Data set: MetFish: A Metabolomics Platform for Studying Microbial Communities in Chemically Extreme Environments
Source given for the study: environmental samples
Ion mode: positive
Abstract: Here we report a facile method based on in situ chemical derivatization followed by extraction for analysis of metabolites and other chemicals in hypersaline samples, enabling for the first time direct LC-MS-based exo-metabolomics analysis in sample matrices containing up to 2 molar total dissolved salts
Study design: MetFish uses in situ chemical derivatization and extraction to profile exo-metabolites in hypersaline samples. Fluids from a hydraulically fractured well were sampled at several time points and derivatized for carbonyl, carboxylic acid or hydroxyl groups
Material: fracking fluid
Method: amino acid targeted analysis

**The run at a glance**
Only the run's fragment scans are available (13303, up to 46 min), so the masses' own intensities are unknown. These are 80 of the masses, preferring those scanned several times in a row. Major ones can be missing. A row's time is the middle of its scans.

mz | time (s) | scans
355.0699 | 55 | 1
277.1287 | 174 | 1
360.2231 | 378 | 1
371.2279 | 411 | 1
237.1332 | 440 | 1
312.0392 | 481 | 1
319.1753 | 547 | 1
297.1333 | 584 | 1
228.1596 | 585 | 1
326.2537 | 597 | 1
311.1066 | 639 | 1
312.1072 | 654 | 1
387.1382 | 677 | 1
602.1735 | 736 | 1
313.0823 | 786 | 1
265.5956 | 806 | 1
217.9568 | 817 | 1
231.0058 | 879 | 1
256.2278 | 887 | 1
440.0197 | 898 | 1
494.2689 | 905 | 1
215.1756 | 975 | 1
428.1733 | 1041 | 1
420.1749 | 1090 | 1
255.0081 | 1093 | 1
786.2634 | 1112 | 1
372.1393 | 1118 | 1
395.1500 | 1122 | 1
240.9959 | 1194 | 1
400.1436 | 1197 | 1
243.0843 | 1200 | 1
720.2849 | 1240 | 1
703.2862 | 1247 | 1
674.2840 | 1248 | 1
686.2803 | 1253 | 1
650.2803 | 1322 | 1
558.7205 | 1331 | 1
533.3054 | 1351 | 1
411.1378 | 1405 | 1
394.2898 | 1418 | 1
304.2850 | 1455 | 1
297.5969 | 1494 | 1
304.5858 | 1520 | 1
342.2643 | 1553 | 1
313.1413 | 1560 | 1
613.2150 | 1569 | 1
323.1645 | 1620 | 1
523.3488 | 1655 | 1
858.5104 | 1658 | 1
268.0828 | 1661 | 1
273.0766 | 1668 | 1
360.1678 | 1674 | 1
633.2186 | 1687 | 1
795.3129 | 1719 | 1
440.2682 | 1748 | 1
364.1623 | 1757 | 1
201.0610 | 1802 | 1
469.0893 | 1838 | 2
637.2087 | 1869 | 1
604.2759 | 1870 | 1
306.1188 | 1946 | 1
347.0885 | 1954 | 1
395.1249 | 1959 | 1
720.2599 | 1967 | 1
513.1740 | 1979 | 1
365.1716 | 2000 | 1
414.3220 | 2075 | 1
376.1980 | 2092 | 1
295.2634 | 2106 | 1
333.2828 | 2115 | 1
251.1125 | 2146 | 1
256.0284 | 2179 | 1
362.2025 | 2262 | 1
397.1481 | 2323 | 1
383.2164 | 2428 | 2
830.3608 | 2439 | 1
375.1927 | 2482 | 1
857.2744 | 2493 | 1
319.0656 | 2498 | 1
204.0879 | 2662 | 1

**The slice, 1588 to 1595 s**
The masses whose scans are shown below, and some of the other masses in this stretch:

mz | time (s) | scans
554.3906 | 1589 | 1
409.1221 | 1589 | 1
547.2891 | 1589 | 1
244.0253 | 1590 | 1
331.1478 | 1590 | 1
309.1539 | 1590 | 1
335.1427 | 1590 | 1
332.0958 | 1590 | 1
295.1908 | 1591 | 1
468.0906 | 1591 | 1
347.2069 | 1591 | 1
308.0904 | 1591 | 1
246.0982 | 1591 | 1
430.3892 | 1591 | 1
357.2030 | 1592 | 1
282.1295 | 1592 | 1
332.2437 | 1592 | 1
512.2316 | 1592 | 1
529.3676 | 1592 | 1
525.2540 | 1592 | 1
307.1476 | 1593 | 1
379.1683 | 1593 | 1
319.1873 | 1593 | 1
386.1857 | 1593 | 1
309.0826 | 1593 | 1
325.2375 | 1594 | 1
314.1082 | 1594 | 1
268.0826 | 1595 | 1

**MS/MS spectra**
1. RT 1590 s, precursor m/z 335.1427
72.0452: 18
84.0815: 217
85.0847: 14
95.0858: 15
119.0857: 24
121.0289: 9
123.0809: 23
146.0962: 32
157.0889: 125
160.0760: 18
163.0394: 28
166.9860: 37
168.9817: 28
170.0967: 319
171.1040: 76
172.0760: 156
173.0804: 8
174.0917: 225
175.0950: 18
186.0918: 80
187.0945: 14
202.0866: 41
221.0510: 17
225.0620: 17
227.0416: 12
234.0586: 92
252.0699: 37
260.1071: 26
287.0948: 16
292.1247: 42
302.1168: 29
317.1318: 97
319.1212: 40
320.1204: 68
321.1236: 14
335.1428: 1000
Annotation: [M+H]+ of C17H22N2O3S; a weak lead is 1-[5-(dimethylamino)naphthalen-1-yl]sulfonylpiperidin-3-ol, CN(C)c1cccc2c(S(=O)(=O)N3CCCC(O)C3)cccc12 or something close to it. (p = 0.52). Class: Naphthalenes.
Fragment ions: 72.0452 C3H6NO+; 84.0815 C5H10N+; 95.0858 C7H11+; 119.0857 C9H11+; 123.0809 C8H11O+; 146.0962 C10H12N+; 157.0889 C11H11N+•; 160.0760 C10H10NO+; 163.0394 C9H7O3+; 172.0760 C11H10NO+; 186.0918 C12H12NO+; 202.0866 C12H12NO2+; 234.0586 C12H12NO2S+; 252.0699 C12H14NO3S+ loss of C5H9N; 292.1247 C15H20N2O2S+•; 320.1204 C16H20N2O3S+•; 335.1428 C17H23N2O3S+ precursor
Possible structures for C17H22N2O3S [M+H]+ (probability): 1-[5-(dimethylamino)naphthalen-1-yl]sulfonylpiperidin-3-ol, CN(C)c1cccc2c(S(=O)(=O)N3CCCC(O)C3)cccc12 0.41; 1-[5-(dimethylamino)naphthalen-1-yl]sulfonylpiperidin-4-ol, CN(C)c1cccc2c(S(=O)(=O)N3CCC(O)CC3)cccc12 0.17; CN(C)c1cccc2c(S(=O)(=O)N3CCCC3CO)cccc12 0.04; other 0.38

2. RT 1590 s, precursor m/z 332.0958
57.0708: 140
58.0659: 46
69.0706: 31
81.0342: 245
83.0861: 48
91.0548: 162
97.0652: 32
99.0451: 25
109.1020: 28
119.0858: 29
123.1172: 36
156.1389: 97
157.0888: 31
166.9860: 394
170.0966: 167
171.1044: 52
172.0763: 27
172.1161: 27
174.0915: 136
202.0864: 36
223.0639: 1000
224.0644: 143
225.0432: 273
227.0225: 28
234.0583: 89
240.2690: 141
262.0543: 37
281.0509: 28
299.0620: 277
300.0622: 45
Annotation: Likely siloxane background ion. (p = 0.82)

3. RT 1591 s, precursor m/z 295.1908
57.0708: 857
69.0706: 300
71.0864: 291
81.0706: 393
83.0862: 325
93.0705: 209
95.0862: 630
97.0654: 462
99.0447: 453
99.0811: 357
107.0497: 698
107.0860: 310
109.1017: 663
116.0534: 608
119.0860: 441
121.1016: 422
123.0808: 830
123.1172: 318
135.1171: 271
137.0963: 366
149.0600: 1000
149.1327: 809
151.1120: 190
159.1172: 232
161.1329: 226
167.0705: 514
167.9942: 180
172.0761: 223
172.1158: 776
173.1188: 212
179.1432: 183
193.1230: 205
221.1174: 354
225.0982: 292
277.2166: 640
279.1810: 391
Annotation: Ion C17H27O4+, likely [M+H]+ of C17H26O4; structure open. (p = 0.85).
Fragment ions: 57.0708 C4H9+; 69.0706 C5H9+; 71.0864 C5H11+; 81.0706 C6H9+; 83.0862 C6H11+; 93.0705 C7H9+; 95.0862 C7H11+; 97.0654 C6H9O+; 99.0447 C5H7O2+; 99.0811 C6H11O+; 107.0497 C7H7O+; 107.0860 C8H11+; 109.1017 C8H13+; 119.0860 C9H11+; 121.1016 C9H13+; 123.0808 C8H11O+; 123.1172 C9H15+; 135.1171 C10H15+; 137.0963 C9H13O+; 149.0600 C9H9O2+; 149.1327 C11H17+; 151.1120 C10H15O+; 159.1172 C12H15+; 161.1329 C12H17+; 167.0705 C9H11O3+; 179.1432 C12H19O+; 193.1230 C12H17O2+; 221.1174 C13H17O3+ loss of C4H10O
Possible structures for C17H26O4 [M+H]+ (probability): 6-Gingerol, CCCCCC(O)CC(=O)CCc1ccc(O)c(OC)c1 0.12; other 0.88

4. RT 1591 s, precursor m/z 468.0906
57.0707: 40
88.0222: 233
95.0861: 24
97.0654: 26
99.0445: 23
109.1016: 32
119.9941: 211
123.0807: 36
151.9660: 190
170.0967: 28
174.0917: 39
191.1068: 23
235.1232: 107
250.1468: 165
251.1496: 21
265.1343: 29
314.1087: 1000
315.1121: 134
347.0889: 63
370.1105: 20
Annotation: Tentative formulas, best first: C19H22N3O7S2+ 0.46. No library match.

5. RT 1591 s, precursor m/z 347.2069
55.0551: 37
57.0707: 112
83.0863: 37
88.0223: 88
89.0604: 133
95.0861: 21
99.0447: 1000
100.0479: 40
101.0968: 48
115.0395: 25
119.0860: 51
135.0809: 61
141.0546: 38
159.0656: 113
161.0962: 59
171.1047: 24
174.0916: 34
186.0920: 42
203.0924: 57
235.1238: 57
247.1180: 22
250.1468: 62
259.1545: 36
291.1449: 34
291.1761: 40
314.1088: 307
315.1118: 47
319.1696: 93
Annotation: Fragments with one fitting formula: 135.0809 C9H11O+, 119.0860 C9H11+, 99.0447 C5H7O2+, 89.0604 C4H9O2+, 57.0707 C4H9+. No confident formula. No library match.

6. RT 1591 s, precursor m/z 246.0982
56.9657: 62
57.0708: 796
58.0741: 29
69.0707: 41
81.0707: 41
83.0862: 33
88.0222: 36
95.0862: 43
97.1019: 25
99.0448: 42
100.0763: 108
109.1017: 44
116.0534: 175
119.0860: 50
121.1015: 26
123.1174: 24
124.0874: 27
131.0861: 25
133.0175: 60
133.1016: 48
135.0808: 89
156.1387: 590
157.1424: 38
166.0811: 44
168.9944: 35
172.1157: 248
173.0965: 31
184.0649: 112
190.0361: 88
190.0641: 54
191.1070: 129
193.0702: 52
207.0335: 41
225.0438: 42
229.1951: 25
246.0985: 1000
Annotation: Neutral losses: C4H8 to 190.0361. Tentative formulas, best first: C11H20NOS2+ 0.56. If right, neutral C11H19NOS2, [M+H]+. Under C11H20NOS2+: assigned product ions: 190.0361 C7H12NOS2+, 172.1157 C9H18NS+, 156.1387 C9H18NO+, 135.0808 C9H11O+, 133.1016 C10H13+, 119.0860 C9H11+, 116.0534 C5H10NS+, 109.1017 C8H13+, 100.0763 C5H10NO+, 95.0862 C7H11+, 88.0222 C3H6NS+, 83.0862 C6H11+, 81.0707 C6H9+, 69.0707 C5H9+, 57.0708 C4H9+. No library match.

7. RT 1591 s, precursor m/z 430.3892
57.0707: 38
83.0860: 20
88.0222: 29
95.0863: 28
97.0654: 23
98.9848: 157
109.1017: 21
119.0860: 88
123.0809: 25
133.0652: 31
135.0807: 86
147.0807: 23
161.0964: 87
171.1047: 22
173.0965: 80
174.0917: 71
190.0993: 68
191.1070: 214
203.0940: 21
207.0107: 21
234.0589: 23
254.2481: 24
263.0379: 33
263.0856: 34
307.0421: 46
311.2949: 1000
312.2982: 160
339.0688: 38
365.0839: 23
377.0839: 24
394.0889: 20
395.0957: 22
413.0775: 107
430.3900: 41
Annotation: Tentative composition C25H52NO4+. (p = 0.57).
Fragment ions: 119.0860 C9H11+; 135.0807 C9H11O+; 161.0964 C11H13O+; 311.2949 C20H39O2+; 430.3900 C25H52NO4+ precursor

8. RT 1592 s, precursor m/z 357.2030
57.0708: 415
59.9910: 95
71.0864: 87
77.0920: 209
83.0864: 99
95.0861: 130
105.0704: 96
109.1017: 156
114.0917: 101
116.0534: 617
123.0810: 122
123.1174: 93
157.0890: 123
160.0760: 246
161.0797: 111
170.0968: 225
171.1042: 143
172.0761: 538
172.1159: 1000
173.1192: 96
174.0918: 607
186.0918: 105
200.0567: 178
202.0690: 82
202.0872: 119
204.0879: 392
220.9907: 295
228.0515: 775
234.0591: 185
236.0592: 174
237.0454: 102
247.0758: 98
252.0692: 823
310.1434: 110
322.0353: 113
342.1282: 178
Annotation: Fragments with one fitting formula: 123.1174 C9H15+, 123.0810 C8H11O+, 114.0917 C6H12NO+, 109.1017 C8H13+, 105.0704 C8H9+, 95.0861 C7H11+, 83.0864 C6H11+, 71.0864 C5H11+, 57.0708 C4H9+. No confident formula. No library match.

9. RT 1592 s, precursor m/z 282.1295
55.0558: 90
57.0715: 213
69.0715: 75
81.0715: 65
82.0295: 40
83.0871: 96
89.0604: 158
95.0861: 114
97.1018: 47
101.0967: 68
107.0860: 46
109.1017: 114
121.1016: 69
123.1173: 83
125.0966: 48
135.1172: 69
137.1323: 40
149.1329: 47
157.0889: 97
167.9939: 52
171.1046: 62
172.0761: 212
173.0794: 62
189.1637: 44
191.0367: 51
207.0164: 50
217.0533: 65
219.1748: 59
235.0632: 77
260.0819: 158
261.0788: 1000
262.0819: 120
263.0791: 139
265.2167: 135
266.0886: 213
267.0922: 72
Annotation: Fragments with one fitting formula: 123.1173 C9H15+, 121.1016 C9H13+, 109.1017 C8H13+, 101.0967 C6H13O+, 95.0861 C7H11+, 89.0604 C4H9O2+. Often a marker: 89.0604 (polyethylene glycol unit); isomers are possible. No confident formula. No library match.

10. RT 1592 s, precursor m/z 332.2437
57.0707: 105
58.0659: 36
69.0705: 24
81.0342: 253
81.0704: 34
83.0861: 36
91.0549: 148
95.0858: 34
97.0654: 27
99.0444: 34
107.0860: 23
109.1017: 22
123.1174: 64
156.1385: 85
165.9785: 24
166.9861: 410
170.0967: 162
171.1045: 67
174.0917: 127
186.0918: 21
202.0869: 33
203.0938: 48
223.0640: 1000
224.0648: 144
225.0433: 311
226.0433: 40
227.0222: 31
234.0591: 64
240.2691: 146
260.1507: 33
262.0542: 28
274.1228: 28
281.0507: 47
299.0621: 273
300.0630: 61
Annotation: Tentative composition C17H34NO5+.

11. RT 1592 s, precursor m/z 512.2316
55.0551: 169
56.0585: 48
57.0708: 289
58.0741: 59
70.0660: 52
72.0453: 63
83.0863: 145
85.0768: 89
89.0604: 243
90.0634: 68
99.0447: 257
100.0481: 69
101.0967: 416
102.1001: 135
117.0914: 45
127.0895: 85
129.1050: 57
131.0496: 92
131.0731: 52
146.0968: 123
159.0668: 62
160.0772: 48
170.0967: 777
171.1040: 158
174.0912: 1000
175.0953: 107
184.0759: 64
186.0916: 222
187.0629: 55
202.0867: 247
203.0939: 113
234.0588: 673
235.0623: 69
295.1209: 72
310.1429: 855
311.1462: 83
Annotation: Fragments with one fitting formula: 146.0968 C10H12N+, 101.0967 C6H13O+, 99.0447 C5H7O2+, 89.0604 C4H9O2+, 85.0768 C4H9N2+, 83.0863 C6H11+, 72.0453 C3H6NO+, 70.0660 C4H8N+, 57.0708 C4H9+, 55.0551 C4H7+. Often a marker: 89.0604 (polyethylene glycol unit); isomers are possible. No confident formula. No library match.

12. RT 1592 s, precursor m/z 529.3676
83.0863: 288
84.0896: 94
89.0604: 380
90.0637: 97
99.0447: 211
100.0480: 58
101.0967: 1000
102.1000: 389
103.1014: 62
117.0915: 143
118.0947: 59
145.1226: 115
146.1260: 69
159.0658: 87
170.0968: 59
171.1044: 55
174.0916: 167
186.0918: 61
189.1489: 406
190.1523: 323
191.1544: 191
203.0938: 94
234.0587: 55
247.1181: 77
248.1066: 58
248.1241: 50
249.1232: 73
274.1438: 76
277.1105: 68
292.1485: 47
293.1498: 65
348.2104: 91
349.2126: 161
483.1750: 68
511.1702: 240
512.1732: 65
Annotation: Fragments with one fitting formula: 117.0915 C6H13O2+, 101.0967 C6H13O+, 99.0447 C5H7O2+, 89.0604 C4H9O2+, 83.0863 C6H11+. Often a marker: 89.0604 (polyethylene glycol unit); isomers are possible. No confident formula. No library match.

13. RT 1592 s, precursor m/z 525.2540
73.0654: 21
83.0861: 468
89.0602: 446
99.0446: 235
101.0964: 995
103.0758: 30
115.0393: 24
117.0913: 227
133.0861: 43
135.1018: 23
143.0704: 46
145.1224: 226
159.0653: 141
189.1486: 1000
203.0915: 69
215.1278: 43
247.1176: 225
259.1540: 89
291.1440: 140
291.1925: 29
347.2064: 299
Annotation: Fragments with one fitting formula: 101.0964 C6H13O+, 99.0446 C5H7O2+, 89.0602 C4H9O2+, 83.0861 C6H11+. Often a marker: 89.0602 (polyethylene glycol unit); isomers are possible. No confident formula. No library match.

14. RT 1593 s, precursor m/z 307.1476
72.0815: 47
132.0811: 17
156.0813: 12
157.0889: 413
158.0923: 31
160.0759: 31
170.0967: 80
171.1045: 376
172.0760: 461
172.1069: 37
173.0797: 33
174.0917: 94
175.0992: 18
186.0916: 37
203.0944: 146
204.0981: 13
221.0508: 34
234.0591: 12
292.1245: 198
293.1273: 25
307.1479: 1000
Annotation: Ion C16H23N2O2S+, likely [M+H]+ of C16H22N2O2S; structure open. (p = 0.86). Class: Naphthalenes.
Fragment ions: 72.0815 C4H10N+; 157.0889 C11H11N+•; 160.0759 C10H10NO+; 172.0760 C11H10NO+; 186.0916 C12H12NO+; 203.0944 C12H13NO2+•; 292.1245 C15H20N2O2S+•; 307.1479 C16H23N2O2S+ precursor

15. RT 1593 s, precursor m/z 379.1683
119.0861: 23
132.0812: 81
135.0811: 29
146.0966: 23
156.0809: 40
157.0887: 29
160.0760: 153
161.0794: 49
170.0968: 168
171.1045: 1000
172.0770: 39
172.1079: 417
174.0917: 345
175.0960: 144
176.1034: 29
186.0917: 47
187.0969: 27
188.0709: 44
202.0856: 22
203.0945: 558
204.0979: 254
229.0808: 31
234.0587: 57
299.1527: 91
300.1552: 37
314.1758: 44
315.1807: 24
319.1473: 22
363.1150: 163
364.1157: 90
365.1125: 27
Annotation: Fragments with one fitting formula: 132.0812 C9H10N+. No confident formula. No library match.

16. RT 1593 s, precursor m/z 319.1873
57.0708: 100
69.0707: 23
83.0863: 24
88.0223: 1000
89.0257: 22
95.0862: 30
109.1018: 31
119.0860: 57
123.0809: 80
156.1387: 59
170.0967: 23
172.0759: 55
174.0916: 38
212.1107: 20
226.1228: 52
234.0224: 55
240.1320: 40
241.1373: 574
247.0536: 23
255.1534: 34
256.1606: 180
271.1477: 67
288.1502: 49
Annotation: Fragments with one fitting formula: 123.0809 C8H11O+, 119.0860 C9H11+, 57.0708 C4H9+. Tentative formulas, best first: C15H31N2OS2+ 0.41. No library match.

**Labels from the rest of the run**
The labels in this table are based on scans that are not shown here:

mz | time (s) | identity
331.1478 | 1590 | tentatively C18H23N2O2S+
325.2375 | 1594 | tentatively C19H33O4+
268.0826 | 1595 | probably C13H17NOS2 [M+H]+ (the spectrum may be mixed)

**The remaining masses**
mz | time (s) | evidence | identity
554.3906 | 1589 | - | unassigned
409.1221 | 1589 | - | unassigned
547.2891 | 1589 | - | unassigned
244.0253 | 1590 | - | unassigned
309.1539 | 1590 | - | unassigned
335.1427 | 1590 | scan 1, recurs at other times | tentatively 1-[5-(dimethylamino)naphthalen-1-yl]sulfonylpiperidin-3-ol or an isomer, C17H22N2O3S [M+H]+ (perhaps background, or a peak's tail)
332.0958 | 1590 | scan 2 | probably a siloxane background ion
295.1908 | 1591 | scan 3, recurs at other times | probably C17H26O4 [M+H]+ (perhaps background, or a peak's tail)
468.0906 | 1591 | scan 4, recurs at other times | unassigned (perhaps background, or a peak's tail)
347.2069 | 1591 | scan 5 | unassigned
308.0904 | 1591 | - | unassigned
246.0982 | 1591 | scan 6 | unassigned
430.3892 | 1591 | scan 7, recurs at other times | tentatively C25H52NO4+ (perhaps background, or a peak's tail)
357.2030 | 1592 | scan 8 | unassigned
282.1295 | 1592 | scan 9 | unassigned
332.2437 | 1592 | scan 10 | tentatively C17H34NO5+
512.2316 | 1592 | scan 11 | unassigned
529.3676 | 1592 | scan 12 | unassigned
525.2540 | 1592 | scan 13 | unassigned
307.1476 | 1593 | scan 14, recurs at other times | probably C16H22N2O2S [M+H]+ (perhaps background, or a peak's tail)
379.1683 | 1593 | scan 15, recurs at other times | unassigned (perhaps background, or a peak's tail)
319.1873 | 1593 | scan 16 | unassigned
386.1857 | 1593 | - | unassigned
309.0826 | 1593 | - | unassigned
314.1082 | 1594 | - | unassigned